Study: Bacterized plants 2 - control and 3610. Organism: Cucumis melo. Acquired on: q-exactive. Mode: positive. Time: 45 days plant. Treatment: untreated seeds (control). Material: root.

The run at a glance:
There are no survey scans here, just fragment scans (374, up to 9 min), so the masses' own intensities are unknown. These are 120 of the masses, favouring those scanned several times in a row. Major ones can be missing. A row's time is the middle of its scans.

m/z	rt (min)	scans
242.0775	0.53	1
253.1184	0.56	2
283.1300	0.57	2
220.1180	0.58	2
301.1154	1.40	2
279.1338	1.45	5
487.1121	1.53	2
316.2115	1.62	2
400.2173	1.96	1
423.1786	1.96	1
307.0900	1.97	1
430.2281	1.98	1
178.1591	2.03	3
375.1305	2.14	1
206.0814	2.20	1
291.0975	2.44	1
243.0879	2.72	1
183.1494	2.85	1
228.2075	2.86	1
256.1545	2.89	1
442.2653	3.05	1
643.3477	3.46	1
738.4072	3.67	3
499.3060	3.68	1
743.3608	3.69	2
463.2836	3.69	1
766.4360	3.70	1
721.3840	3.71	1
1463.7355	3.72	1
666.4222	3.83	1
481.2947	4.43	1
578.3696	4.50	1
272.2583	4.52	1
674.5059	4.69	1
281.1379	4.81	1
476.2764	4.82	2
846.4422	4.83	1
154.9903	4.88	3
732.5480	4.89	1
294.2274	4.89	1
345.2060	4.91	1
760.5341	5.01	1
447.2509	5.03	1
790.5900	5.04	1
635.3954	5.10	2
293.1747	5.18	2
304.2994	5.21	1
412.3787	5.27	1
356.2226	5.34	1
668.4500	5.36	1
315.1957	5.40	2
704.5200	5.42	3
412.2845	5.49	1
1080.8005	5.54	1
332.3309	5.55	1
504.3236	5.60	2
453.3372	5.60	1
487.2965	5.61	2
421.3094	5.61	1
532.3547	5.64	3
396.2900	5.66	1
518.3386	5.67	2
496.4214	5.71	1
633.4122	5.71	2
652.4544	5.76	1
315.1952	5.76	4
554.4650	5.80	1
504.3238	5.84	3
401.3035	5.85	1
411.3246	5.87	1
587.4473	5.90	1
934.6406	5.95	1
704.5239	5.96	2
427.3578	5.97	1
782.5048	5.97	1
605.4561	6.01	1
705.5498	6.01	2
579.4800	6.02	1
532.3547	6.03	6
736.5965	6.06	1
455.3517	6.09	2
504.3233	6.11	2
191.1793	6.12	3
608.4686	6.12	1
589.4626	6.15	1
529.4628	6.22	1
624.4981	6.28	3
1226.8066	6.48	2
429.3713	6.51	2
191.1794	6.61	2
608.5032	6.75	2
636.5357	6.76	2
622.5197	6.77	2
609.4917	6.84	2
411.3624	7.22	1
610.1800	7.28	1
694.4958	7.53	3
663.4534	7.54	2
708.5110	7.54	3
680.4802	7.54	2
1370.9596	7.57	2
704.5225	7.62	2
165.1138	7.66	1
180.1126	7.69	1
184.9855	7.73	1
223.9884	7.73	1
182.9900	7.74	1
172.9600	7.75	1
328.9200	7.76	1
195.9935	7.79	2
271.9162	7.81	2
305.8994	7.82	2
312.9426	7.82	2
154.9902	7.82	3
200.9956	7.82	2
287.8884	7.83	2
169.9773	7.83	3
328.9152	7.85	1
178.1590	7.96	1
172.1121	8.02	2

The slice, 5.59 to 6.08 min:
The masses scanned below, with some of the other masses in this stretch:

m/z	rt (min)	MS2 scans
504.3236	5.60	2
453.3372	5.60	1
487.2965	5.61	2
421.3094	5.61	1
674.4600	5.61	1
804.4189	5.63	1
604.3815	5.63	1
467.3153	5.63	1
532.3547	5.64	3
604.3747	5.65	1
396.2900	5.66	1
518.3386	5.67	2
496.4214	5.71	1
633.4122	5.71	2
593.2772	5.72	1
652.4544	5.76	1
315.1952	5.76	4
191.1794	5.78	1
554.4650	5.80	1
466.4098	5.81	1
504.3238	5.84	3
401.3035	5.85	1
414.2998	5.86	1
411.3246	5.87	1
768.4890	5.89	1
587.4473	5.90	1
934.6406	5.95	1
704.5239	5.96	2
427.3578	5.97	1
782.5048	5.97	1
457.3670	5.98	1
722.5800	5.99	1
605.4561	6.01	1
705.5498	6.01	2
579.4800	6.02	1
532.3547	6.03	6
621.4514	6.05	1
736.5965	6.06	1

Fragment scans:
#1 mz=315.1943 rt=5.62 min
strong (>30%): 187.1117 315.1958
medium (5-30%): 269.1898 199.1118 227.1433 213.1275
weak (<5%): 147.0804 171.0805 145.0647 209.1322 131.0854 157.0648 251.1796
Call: [M+H]+, C20H26O3, CC(C)c1ccc2c(c1)C(=O)CC1C(C)(C(=O)O)CCCC21C, 1,4a-dimethyl-9-oxo-7-propan-2-yl-3,4,10,10a-tetrahydro-2H-phenanthrene-1-carboxylic acid [level 2]. Class: Lipids and lipid-like molecules / Prenol lipids.
Peak formulas, by exact mass: 131.0854 C10H11+; 145.0647 C10H9O+; 147.0804 C10H11O+; 171.0805 C12H11O+; 187.1117 C13H15O+; 199.1118 C14H15O+; 209.1322 C16H17+; 213.1275 C15H17O+; 227.1433 C16H19O+ loss of C4H8O2; 251.1796 C19H23+ loss of CH2O2 + H2O; 269.1898 C19H25O+ loss of CH2O2; 315.1958 C20H27O3+ (precursor)

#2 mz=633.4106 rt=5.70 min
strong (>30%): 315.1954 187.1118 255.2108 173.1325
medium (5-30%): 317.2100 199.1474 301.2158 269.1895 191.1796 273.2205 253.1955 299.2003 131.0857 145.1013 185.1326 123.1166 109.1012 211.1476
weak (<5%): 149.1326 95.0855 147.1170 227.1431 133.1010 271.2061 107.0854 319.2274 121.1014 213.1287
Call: Tentative composition C40H57O6+. Confidence 0.81.
Peak formulas, by exact mass: 95.0855 C7H11+; 109.1012 C8H13+; 123.1166 C9H15+; 131.0857 C10H11+; 133.1010 C10H13+; 145.1013 C11H13+; 147.1170 C11H15+; 149.1326 C11H17+; 173.1325 C13H17+; 185.1326 C14H17+; 187.1118 C13H15O+; 191.1796 C14H23+; 199.1474 C15H19+; 211.1476 C16H19+; 227.1431 C16H19O+; 253.1955 C19H25+; 255.2108 C19H27+; 269.1895 C19H25O+; 271.2061 C19H27O+; 273.2205 C19H29O+; 299.2003 C20H27O2+; 301.2158 C20H29O2+; 315.1954 C20H27O3+; 317.2100 C20H29O3+

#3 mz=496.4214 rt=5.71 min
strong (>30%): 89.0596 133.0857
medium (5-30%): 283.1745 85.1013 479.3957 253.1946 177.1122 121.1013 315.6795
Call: Ion C26H58NO7+, likely [M+NH4]+ of C26H54O7; structure open. Confidence 0.84. Class: Organooxygen compounds. A better scan would help confirm this.
Peak formulas, by exact mass: 85.1013 C6H13+; 121.1013 C9H13+; 253.1946 C19H25+; 283.1745 C12H27O7+; 479.3957 C26H55O7+ loss of NH3
Ranked candidates for C26H54O7 [M+NH4]+: 3,6,9,12,15,18-Hexaoxadotriacontan-1-ol, CCCCCCCCCCCCCCOCCOCCOCCOCCOCCOCCO 46%; something else 54%

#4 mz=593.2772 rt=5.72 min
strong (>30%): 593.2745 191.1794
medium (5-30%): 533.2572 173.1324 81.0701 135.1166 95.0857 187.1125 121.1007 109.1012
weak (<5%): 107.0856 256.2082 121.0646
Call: Formula candidates: C27H45O14+ 0.20; C31H45O9S+ 0.15. Mass differences fit C2H4O2 to 533.2572. Low-mass fragments fit 173.1324 C13H17+, 135.1166 C10H15+, 121.1007 C9H13+, 109.1012 C8H13+, 107.0856 C8H11+, 95.0857 C7H11+, 81.0701 C6H9+.

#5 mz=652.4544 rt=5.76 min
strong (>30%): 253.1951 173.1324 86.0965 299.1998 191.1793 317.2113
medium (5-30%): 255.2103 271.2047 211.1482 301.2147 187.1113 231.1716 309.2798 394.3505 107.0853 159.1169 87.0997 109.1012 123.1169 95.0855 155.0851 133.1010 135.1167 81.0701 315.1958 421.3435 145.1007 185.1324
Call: Formula candidates: C35H62N3O8+ 0.16. Low-mass fragments fit 173.1324 C13H17+, 159.1169 C12H15+, 155.0851 C12H11+, 145.1007 C11H13+, 135.1167 C10H15+, 133.1010 C10H13+, 123.1169 C9H15+, 109.1012 C8H13+, 107.0853 C8H11+, 95.0855 C7H11+, 86.0965 C5H12N+, 81.0701 C6H9+. Often a marker: 86.0965 (leucine or isoleucine immonium); isomers are possible.

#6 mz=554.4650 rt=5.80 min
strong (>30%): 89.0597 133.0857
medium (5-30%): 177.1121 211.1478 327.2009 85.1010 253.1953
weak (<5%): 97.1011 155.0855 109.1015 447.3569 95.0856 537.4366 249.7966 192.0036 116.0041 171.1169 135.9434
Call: Ion C29H64NO8+, likely [M+NH4]+ of C29H60O8; structure open. Confidence 0.97.
Peak formulas, by exact mass: 85.1010 C6H13+; 95.0856 C7H11+; 97.1011 C7H13+; 109.1015 C8H13+; 155.0855 C12H11+; 211.1478 C16H19+; 253.1953 C19H25+; 327.2009 C14H31O8+
Ranked candidates for C29H60O8 [M+NH4]+: CCCCCCCCCCCCCCCOCCOCCOCCOCCOCCOCCOCCO 41%; CC(C)CCCC(C)CCCC(C)CCOCCOCCOCCOCCOCCOCCOCCO 4%; something else 55%

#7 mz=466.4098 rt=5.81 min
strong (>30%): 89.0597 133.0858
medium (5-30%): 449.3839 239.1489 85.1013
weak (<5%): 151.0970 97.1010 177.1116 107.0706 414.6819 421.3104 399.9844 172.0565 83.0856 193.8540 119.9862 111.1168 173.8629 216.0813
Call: [M+NH4]+ of C25H52O6; a weak lead is CCCCCCCCCCCCCCCOCCOCCOCCOCCOCCO or something close to it. Confidence 0.53. Class: Organooxygen compounds.
Peak formulas, by exact mass: 85.1013 C6H13+; 97.1010 C7H13+; 151.0970 C6H15O4+; 239.1489 C10H23O6+; 449.3839 C25H53O6+ loss of NH3

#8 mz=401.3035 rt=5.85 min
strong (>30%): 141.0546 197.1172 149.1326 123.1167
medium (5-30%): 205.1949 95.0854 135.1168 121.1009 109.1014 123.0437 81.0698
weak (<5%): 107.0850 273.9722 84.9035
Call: Ion C26H41O3+, likely [M+H]+ of C26H40O3; structure open. Confidence 0.85. Class: Prenol lipids.
Peak formulas, by exact mass: 81.0698 C6H9+; 95.0854 C7H11+; 107.0850 C8H11+; 109.1014 C8H13+; 121.1009 C9H13+; 123.0437 C7H7O2+; 123.1167 C9H15+; 135.1168 C10H15+; 141.0546 C7H9O3+; 149.1326 C11H17+; 197.1172 C11H17O3+; 205.1949 C15H25+

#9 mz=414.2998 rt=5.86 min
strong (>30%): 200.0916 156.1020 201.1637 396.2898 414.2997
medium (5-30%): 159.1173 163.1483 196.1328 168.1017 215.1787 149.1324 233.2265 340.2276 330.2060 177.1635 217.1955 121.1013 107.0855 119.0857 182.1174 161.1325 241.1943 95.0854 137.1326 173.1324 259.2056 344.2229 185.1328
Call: Ion C26H40NO3+, likely [M+H]+ of C26H39NO3; structure open. Confidence 0.94.
Peak formulas, by exact mass: 95.0854 C7H11+; 107.0855 C8H11+; 119.0857 C9H11+; 121.1013 C9H13+; 137.1326 C10H17+; 149.1324 C11H17+; 156.1020 C8H14NO2+; 159.1173 C12H15+; 161.1325 C12H17+; 163.1483 C12H19+; 168.1017 C9H14NO2+; 173.1324 C13H17+; 177.1635 C13H21+; 182.1174 C10H16NO2+; 185.1328 C14H17+; 196.1328 C11H18NO2+; 201.1637 C15H21+; 215.1787 C16H23+; 217.1955 C16H25+; 233.2265 C17H29+; 241.1943 C18H25+; 259.2056 C18H27O+; 330.2060 C20H28NO3+ loss of C6H12; 340.2276 C22H30NO2+ loss of C4H10O; 344.2229 C21H30NO3+ loss of C5H10; 396.2898 C26H38NO2+ loss of H2O; 414.2997 C26H40NO3+ (precursor)
Ranked candidates for C26H39NO3 [M+H]+: CC=C(C)C1C(C)=CC2(C)CC(C)CCC2C1C(O)=C1C(=O)C(C(C)C)N(C)C1=O (in silico) 9%; Myceliothermophin A, CC=C(C)C1C(C)=CC2(C)CC(C)CCC2C1C(=O)C1=CC(O)(CC(C)C)NC1=O 7%; CC=C(C)C1C(C)=CC2CC(C)CC(C)C2C1C(O)=C1C(=O)C(C(C)C)N(C)C1=O 7%; something else 77%

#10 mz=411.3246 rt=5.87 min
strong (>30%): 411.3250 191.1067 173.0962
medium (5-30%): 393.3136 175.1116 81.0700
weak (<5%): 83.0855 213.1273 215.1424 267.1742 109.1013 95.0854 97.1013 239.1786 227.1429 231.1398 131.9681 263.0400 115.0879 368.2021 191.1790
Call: The ion is C28H43O2+. Confidence 1.00. Class: Steroids and steroid derivatives.
Peak formulas, by exact mass: 81.0700 C6H9+; 83.0855 C6H11+; 95.0854 C7H11+; 97.1013 C7H13+; 109.1013 C8H13+; 173.0962 C12H13O+; 175.1116 C12H15O+; 191.1067 C12H15O2+; 213.1273 C15H17O+; 215.1424 C15H19O+; 227.1429 C16H19O+; 239.1786 C18H23+; 267.1742 C19H23O+; 393.3136 C28H41O+ loss of H2O; 411.3250 C28H43O2+ (precursor)
Ranked candidates: C=C(CCC(C)C1CCC2C3=C(CCC21C)C1(C)CCC(O)CC1=CC3=O)C(C)C as [M+H]+ (in silico) 10%; Ergosterol peroxide, CC(C)C(C)C=CC(C)C1CCC2C1(C)CCC1C23C=CC2(CC(O)CCC12C)OO3 as [M+H-H2O]+ 4%; something else 86%

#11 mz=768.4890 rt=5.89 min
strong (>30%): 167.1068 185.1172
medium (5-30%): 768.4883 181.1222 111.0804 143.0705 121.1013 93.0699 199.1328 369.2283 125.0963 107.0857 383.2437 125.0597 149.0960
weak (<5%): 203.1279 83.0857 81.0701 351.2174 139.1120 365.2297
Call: Level 2: Monactin | C41H66O12 | [M+NH4]+ | CCC1CC2CCC(O2)C(C)C(=O)OC(C)CC2CCC(O2)C(C)C(=O)OC(C)CC2CCC(O2)C(C)C(=O)OC(C)CC2CCC(O2)C(C)C(=O)O1. Compound class: Phenylpropanoids and polyketides > Macrolides and analogues.
Peak formulas, by exact mass: 81.0701 C6H9+; 83.0857 C6H11+; 93.0699 C7H9+; 107.0857 C8H11+; 111.0804 C7H11O+; 121.1013 C9H13+; 125.0597 C7H9O2+; 125.0963 C8H13O+; 139.1120 C9H15O+; 143.0705 C7H11O3+; 149.0960 C10H13O+; 167.1068 C10H15O2+; 181.1222 C11H17O2+; 185.1172 C10H17O3+; 199.1328 C11H19O3+; 203.1279 C10H19O4+; 351.2174 C20H31O5+; 369.2283 C20H33O6+; 383.2437 C21H35O6+; 768.4883 C41H70NO12+ (precursor)

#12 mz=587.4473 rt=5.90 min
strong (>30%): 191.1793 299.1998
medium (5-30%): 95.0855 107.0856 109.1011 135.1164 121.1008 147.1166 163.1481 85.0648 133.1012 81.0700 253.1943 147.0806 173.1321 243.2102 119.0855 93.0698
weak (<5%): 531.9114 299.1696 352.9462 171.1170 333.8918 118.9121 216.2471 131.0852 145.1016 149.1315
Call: Formula candidates: C40H59O3+ 0.45. Low-mass fragments fit 173.1321 C13H17+, 163.1481 C12H19+, 147.1166 C11H15+, 135.1164 C10H15+, 133.1012 C10H13+, 121.1008 C9H13+, 119.0855 C9H11+, 109.1011 C8H13+, 107.0856 C8H11+, 95.0855 C7H11+, 93.0698 C7H9+, 81.0700 C6H9+.

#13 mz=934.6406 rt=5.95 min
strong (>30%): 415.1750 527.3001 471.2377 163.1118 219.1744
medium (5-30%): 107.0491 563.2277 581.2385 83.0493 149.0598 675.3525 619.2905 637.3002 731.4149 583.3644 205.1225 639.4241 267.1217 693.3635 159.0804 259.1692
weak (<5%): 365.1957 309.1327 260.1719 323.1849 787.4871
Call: [M+NH4]+ of C56H84O10, probably CC(C)(C)c1cc(CCC(=O)OCC(CO)(COC(=O)CCc2cc(C(C)(C)C)c(O)c(C(C)(C)C)c2)COC(=O)CCc2cc(C(C)(C)C)c(O)c(C(C)(C)C)c2)cc(C(C)(C)C)c1O. Confidence 0.75.
Peak formulas, by exact mass: 83.0493 C5H7O+; 107.0491 C7H7O+ hydroxybenzyl; 149.0598 C9H9O2+; 159.0804 C11H11O+; 163.1118 C11H15O+; 205.1225 C13H17O2+; 219.1744 C15H23O+ (piece *Cc1cc(C(C)(C)C)c(O)c(C(C)(C)C)c1); 259.1692 C17H23O2+; 267.1217 C14H19O5+; 415.1750 C23H27O7+; 471.2377 C27H35O7+; 527.3001 C31H43O7+; 581.2385 C32H37O10+; 583.3644 C35H51O7+; 637.3002 C36H45O10+; 639.4241 C39H59O7+; 693.3635 C40H53O10+
Ranked candidates for C56H84O10 [M+NH4]+: CC(C)(C)c1cc(CCC(=O)OCC(CO)(COC(=O)CCc2cc(C(C)(C)C)c(O)c(C(C)(C)C)c2)COC(=O)CCc2cc(C(C)(C)C)c(O)c(C(C)(C)C)c2)cc(C(C)(C)C)c1O 75%; something else 25%

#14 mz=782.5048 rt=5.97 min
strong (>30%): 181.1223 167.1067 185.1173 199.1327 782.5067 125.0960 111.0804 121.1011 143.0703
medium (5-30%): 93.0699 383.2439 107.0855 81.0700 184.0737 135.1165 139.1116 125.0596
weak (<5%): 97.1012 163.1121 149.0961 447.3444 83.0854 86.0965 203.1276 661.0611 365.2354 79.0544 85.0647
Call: Putatively Dinactin (C42H68O12, [M+NH4]+): C1(C)CC2CCC(O2)C(C)C(=O)OC(CC)CC2CCC(O2)C(C)C(=O)OC(C)CC2CCC(O2)C(C)C(=O)OC(CC)CC2CCC(O2)C(C)C(=O)O1. Belongs to Phenylpropanoids and polyketides / Macrolides and analogues.
Peak formulas, by exact mass: 79.0544 C6H7+; 81.0700 C6H9+; 83.0854 C6H11+; 93.0699 C7H9+; 97.1012 C7H13+; 107.0855 C8H11+; 111.0804 C7H11O+; 121.1011 C9H13+; 125.0596 C7H9O2+; 125.0960 C8H13O+; 139.1116 C9H15O+; 143.0703 C7H11O3+; 163.1121 C11H15O+; 167.1067 C10H15O2+; 181.1223 C11H17O2+; 185.1173 C10H17O3+; 199.1327 C11H19O3+; 203.1276 C10H19O4+; 383.2439 C21H35O6+; 782.5067 C42H72NO12+ (precursor)

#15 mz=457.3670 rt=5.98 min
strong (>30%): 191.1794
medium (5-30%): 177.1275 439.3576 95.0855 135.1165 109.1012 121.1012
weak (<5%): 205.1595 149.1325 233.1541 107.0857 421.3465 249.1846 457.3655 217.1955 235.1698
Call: Ion C30H49O3+, likely [M+H]+ of C30H48O3; structure open. Confidence 0.88. Class: Prenol lipids.
Peak formulas, by exact mass: 95.0855 C7H11+; 109.1012 C8H13+; 121.1012 C9H13+; 135.1165 C10H15+; 149.1325 C11H17+; 177.1275 C12H17O+; 191.1794 C14H23+; 205.1595 C14H21O+; 233.1541 C15H21O2+; 439.3576 C30H47O2+ loss of H2O; 457.3655 C30H49O3+ (precursor)
Ranked candidates for C30H48O3 [M+H]+: Ursolic acid, CC1CCC2(C(=O)O)CCC3(C)C(=CCC4C5(C)CCC(O)C(C)(C)C5CCC43C)C2C1C 24%; CC(C)C1=C2C3CCC4C5(C)CCC(O)C(C)(C)C5CCC4(C)C3(C)CCC2(CO)CC1=O 5%; something else 71%

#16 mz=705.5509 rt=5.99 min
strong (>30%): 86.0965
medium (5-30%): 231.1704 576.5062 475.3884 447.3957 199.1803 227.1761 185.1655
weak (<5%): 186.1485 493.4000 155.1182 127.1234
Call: Tentative composition C40H73N4O6+. This ion alone may not settle the call. Confidence 0.72.
Peak formulas, by exact mass: 86.0965 C5H12N+; 185.1655 C10H21N2O+; 199.1803 C11H23N2O+; 227.1761 C12H23N2O2+; 231.1704 C11H23N2O3+; 447.3957 C28H51N2O2+; 475.3884 C29H51N2O3+

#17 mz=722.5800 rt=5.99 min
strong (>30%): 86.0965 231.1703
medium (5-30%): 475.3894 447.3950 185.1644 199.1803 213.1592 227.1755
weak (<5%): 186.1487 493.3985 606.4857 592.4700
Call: Ion C40H76N5O6+, likely [M+NH4]+ of C40H72N4O6; structure open. Confidence 0.73.
Peak formulas, by exact mass: 86.0965 C5H12N+; 185.1644 C10H21N2O+; 199.1803 C11H23N2O+; 213.1592 C11H21N2O2+; 227.1755 C12H23N2O2+; 231.1703 C11H23N2O3+; 447.3950 C28H51N2O2+; 475.3894 C29H51N2O3+

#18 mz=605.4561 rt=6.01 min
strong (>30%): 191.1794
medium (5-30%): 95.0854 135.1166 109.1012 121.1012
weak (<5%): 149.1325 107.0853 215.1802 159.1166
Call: The ion is C40H61O4+. Confidence 0.99. Class: Prenol lipids.
Peak formulas, by exact mass: 95.0854 C7H11+; 109.1012 C8H13+; 121.1012 C9H13+; 135.1166 C10H15+; 149.1325 C11H17+; 191.1794 C14H23+

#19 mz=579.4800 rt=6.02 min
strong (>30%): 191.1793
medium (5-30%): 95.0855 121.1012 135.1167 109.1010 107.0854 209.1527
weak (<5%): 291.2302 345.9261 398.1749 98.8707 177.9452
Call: Formula candidates: C39H63O3+ 0.21. Low-mass fragments fit 135.1167 C10H15+, 121.1012 C9H13+, 109.1010 C8H13+, 107.0854 C8H11+, 95.0855 C7H11+.

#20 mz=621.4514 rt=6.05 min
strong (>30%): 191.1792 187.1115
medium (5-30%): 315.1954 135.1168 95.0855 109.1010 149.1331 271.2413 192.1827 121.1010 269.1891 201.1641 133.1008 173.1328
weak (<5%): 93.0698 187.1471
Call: Tentative composition C40H61O5+. Confidence 0.61.
Peak formulas, by exact mass: 93.0698 C7H9+; 95.0855 C7H11+; 109.1010 C8H13+; 121.1010 C9H13+; 133.1008 C10H13+; 135.1168 C10H15+; 149.1331 C11H17+; 173.1328 C13H17+; 187.1115 C13H15O+; 191.1792 C14H23+; 201.1641 C15H21+; 269.1891 C19H25O+; 271.2413 C20H31+; 315.1954 C20H27O3+

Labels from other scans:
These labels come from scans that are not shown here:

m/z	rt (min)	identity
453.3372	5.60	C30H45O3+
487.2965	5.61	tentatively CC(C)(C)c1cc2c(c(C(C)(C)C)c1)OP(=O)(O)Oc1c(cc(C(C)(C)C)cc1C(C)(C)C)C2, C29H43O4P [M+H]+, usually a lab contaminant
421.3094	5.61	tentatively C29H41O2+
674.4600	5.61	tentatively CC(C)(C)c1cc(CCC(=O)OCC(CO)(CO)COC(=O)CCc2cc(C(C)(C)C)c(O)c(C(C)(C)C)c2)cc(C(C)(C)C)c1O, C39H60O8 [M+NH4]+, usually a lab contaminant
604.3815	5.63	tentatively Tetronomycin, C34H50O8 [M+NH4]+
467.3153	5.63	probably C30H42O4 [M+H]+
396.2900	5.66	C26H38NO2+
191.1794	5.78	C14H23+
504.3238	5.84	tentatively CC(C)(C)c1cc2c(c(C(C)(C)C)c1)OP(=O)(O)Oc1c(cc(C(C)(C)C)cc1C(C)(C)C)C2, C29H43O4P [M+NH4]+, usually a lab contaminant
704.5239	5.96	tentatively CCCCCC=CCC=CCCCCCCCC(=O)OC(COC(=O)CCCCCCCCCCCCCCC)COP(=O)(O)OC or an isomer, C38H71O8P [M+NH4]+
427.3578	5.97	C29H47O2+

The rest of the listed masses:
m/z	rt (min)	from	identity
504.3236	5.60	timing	probably [M+NH4]+ of the molecule that gives 487.2965 (C29H43O4P), usually a lab contaminant
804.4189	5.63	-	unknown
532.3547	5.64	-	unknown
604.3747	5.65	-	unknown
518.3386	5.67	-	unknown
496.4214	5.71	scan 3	probably C26H54O7 [M+NH4]+
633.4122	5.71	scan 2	tentatively C40H57O6+
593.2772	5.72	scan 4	unknown
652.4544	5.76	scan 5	unknown
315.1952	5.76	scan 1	putatively 1,4a-dimethyl-9-oxo-7-propan-2-yl-3,4,10,10a-tetrahydro-2H-phenanthrene-1-carboxylic acid, C20H26O3 [M+H]+
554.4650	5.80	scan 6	probably C29H60O8 [M+NH4]+
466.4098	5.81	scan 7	tentatively CCCCCCCCCCCCCCCOCCOCCOCCOCCOCCO or an isomer, C25H52O6 [M+NH4]+, usually a lab contaminant
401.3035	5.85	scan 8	probably C26H40O3 [M+H]+
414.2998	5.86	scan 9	probably C26H39NO3 [M+H]+
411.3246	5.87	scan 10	C28H43O2+
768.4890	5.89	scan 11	putatively Monactin, C41H66O12 [M+NH4]+
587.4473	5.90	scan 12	unknown
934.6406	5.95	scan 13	likely CC(C)(C)c1cc(CCC(=O)OCC(CO)(COC(=O)CCc2cc(C(C)(C)C)c(O)c(C(C)(C)C)c2)COC(=O)CCc2cc(C(C)(C)C)c(O)c(C(C)(C)C)c2)cc(C(C)(C)C)c1O, C56H84O10 [M+NH4]+, usually a lab contaminant
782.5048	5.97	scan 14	putatively Dinactin, C42H68O12 [M+NH4]+
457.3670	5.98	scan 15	probably C30H48O3 [M+H]+
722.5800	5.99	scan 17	probably C40H72N4O6 [M+NH4]+
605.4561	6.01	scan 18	C40H61O4+
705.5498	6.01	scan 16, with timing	probably [M+H]+ of the molecule that gives 722.5800 (C40H72N4O6)
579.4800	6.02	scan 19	unknown
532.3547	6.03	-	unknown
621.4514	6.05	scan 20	tentatively C40H61O5+
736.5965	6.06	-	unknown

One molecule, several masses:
- At 5.61 min, 2 masses probably come from one molecule, tentatively CC(C)(C)c1cc2c(c(C(C)(C)C)c1)OP(=O)(O)Oc1c(cc(C(C)(C)C)cc1C(C)(C)C)C2 (C29H43O4P), usually a lab contaminant: 487.2965 [M+H]+ and 504.3236 [M+NH4]+.
- At 5.99 min, 2 masses probably come from one molecule, C40H72N4O6: 722.5800 [M+NH4]+ and 705.5498 [M+H]+.